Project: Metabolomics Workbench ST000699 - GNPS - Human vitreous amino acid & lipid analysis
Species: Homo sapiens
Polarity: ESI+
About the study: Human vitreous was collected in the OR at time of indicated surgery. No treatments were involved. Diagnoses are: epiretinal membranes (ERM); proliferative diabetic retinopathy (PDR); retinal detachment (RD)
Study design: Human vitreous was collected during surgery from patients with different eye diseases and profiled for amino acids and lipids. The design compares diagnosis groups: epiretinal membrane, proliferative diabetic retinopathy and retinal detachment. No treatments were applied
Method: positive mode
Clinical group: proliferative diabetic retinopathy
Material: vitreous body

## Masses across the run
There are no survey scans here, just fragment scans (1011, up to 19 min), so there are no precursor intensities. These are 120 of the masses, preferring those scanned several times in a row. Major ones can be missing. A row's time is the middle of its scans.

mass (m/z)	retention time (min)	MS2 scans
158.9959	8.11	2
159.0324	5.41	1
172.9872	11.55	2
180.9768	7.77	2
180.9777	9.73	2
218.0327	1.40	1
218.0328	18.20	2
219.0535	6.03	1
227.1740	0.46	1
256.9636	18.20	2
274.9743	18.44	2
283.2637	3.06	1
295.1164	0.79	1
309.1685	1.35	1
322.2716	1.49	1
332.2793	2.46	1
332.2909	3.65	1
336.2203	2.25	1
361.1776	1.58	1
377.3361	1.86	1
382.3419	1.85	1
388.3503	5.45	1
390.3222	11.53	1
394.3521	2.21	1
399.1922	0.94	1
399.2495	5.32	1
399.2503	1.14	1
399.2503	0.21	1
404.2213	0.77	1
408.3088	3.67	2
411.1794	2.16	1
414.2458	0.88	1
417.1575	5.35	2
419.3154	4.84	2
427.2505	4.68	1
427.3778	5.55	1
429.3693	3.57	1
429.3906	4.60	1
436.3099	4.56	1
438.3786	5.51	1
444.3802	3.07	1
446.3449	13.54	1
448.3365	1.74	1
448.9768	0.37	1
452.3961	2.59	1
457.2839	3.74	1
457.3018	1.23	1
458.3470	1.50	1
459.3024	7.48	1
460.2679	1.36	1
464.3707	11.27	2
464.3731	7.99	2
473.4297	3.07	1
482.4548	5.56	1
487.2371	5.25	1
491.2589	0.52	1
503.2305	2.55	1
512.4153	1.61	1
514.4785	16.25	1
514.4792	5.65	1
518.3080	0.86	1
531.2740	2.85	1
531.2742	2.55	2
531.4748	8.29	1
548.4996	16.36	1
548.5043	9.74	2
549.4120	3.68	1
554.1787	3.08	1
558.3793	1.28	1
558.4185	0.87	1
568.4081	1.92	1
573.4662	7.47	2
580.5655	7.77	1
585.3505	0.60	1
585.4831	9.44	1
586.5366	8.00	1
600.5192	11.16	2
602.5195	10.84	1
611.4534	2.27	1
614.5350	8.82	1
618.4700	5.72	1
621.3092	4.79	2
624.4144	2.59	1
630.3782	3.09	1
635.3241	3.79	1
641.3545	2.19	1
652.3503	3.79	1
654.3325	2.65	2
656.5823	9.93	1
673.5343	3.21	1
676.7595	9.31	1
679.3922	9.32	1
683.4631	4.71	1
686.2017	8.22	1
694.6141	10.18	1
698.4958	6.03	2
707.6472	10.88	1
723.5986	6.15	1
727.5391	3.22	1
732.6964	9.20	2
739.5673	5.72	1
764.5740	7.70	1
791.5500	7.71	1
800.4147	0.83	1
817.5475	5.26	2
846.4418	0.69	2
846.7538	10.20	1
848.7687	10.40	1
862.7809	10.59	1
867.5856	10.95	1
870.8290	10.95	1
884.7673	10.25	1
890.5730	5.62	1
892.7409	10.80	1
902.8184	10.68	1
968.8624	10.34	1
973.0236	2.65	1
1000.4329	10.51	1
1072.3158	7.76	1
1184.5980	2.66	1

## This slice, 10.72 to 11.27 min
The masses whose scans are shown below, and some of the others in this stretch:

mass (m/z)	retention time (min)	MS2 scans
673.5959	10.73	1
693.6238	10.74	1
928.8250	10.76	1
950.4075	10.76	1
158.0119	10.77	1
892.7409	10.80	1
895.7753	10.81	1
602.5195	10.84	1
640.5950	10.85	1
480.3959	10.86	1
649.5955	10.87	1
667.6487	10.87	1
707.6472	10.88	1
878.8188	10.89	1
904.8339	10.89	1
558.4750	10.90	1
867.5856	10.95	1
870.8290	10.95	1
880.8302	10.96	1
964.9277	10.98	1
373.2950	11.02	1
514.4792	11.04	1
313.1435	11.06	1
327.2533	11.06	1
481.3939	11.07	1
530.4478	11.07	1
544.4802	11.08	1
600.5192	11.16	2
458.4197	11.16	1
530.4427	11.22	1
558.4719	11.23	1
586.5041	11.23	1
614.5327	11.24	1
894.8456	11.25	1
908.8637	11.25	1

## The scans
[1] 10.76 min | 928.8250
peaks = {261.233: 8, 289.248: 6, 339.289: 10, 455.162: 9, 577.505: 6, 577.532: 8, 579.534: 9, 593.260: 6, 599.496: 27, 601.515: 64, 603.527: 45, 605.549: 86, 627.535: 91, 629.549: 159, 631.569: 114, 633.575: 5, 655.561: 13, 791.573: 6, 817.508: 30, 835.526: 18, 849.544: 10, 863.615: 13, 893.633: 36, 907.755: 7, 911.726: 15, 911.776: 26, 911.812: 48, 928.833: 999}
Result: Composition C59H108NO6+; not identified further. Confidence 0.92. Class: Glycerolipids. What was isolated is the M+2 isotope of that ion.

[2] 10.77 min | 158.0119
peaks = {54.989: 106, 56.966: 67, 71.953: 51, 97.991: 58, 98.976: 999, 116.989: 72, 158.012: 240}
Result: Reads as inorganic or metal-containing ion. Confidence 0.80.

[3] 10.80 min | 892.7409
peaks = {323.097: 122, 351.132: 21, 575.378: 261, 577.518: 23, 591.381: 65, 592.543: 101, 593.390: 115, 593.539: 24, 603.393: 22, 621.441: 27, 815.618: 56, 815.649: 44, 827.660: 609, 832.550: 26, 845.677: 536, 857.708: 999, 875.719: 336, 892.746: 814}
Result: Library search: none. No confident formula. Mass differences fit NH3 to 875.719, H2O + NH3 to 857.708.

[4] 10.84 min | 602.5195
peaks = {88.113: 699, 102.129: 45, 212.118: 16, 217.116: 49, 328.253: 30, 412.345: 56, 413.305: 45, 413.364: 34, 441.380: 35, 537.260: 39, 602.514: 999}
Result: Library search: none. No confident formula. By mass alone: 102.129 C6H16N+, 88.113 C5H14N+.

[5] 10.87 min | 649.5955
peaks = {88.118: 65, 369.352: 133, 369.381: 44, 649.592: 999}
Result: A weak lead: CE 18:2, C45H76O2, [M+H]+. This scan alone may not settle the call. Confidence 0.55.
Assigned peaks: 369.352: C27H45+ | 649.592: C45H77O2+ precursor

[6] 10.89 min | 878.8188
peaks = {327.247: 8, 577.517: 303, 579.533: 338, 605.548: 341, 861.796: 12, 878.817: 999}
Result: triacylglycerol; TG 52:1; C55H104O6; [M+NH4]+. Sum composition; the individual chains are not resolved.
Assigned peaks: 579.533: C37H71O4+ | 878.817: C55H108NO6+ precursor

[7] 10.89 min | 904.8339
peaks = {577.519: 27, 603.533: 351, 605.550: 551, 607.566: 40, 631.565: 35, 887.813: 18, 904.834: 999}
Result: Level 3: TG 54:2 | C57H106O6 | [M+NH4]+. Sum composition; the individual chains are not resolved.
Assigned peaks: 577.519: C37H69O4+ | 603.533: C39H71O4+ | 605.550: C39H73O4+ | 607.566: C39H75O4+ | 631.565: C41H75O4+ | 904.834: C57H110NO6+ precursor

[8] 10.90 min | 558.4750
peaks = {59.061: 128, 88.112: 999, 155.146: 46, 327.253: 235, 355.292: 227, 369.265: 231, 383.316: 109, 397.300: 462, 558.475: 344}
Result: Tentative composition C32H64NO6+. Confidence 0.66.
Assigned peaks: 327.253: C19H35O4+ | 383.316: C23H43O4+ loss of C9H21NO2 | 558.475: C32H64NO6+ precursor

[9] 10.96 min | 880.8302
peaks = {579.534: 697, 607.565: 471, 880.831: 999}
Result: Ion C55H110NO6+, likely [M+NH4]+ of C55H106O6; structure open. Confidence 1.00. Class: Glycerolipids.
Assigned peaks: 579.534: C37H71O4+ | 607.565: C39H75O4+ | 880.831: C55H110NO6+ precursor

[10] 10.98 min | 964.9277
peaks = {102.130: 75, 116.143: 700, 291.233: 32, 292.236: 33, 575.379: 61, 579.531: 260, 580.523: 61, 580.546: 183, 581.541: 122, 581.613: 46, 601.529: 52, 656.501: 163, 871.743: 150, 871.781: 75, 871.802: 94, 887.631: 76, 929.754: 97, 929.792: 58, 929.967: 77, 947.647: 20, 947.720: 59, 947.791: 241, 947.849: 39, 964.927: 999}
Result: Tentative composition C61H122NO6+.

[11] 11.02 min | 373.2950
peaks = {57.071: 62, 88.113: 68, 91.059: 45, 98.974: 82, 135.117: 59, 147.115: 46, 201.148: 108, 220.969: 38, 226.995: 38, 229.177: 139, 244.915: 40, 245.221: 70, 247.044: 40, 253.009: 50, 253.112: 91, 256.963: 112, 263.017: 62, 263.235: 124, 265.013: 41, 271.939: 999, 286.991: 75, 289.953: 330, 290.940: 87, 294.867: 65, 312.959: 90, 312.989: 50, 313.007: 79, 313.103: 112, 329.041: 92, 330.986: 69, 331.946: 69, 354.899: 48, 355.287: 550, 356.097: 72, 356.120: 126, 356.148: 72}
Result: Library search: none. No confident formula. By mass alone: 135.117 C10H15+, 88.113 C5H14N+, 57.071 C4H9+.

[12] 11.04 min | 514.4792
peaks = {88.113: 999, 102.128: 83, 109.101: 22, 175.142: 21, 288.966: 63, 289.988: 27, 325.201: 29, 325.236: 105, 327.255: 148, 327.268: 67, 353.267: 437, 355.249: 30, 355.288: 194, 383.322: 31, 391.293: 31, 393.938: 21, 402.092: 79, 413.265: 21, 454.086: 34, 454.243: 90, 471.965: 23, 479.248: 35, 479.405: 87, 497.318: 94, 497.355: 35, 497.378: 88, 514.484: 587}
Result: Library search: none. No confident formula. By mass alone: 102.128 C6H16N+, 88.113 C5H14N+.

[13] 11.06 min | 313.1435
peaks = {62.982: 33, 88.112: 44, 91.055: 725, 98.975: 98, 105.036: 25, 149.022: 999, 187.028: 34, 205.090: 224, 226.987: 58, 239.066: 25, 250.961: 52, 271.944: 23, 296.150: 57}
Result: Tentative composition C19H21O4+. The call may need more than this one scan.

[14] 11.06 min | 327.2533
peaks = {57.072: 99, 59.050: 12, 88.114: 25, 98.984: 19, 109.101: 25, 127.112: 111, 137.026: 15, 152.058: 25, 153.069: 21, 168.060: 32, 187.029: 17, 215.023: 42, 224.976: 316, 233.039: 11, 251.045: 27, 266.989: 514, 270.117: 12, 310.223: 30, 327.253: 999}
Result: Tentative composition C19H35O4+. May be an in-source fragment.

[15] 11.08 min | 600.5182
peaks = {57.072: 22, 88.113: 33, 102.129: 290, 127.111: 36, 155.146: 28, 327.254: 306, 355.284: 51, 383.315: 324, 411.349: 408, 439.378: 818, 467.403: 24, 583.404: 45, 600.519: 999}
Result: Composition C35H70NO6+; not identified further. Confidence 1.00. Class: Glycerolipids.
Assigned peaks: 127.111: C8H15O+ | 327.254: C19H35O4+ | 355.284: C21H39O4+ | 383.315: C23H43O4+ | 411.349: C25H47O4+ loss of C10H23NO2 | 439.378: C27H51O4+ loss of C8H19NO2 | 600.519: C35H70NO6+ precursor

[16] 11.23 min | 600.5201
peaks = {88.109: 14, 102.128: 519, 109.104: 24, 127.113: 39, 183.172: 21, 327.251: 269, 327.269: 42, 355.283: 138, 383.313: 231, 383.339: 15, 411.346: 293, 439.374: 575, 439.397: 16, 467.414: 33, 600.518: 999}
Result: Tentative composition C35H70NO6+. The call may need more than this one scan.

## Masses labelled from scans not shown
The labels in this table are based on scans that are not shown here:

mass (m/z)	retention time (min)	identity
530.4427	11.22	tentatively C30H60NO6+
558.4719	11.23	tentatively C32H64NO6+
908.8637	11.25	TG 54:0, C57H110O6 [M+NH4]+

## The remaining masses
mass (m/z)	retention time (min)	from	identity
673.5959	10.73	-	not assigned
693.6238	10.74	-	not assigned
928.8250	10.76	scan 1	perhaps an isotope peak of C59H108NO6+
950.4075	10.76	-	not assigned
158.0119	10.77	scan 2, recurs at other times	probably an inorganic or metal-containing ion (perhaps background, or a peak's tail)
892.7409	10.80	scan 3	not assigned
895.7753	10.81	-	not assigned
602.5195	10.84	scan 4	not assigned
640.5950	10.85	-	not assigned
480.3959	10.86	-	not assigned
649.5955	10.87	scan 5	tentatively CE 18:2, C45H76O2 [M+H]+
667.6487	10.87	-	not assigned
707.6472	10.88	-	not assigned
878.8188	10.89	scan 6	TG 52:1, C55H104O6 [M+NH4]+
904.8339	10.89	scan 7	TG 54:2, C57H106O6 [M+NH4]+
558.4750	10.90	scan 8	tentatively C32H64NO6+
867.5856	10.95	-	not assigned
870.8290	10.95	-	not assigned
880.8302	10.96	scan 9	probably C55H106O6 [M+NH4]+
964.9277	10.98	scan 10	tentatively C61H122NO6+
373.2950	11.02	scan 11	not assigned
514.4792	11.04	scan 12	not assigned
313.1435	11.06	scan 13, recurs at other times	tentatively C19H21O4+ (perhaps background, or a peak's tail)
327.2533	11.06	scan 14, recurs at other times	tentatively C19H35O4+ (perhaps background, or a peak's tail)
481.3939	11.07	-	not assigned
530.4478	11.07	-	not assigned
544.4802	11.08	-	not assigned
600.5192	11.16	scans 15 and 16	C35H70NO6+
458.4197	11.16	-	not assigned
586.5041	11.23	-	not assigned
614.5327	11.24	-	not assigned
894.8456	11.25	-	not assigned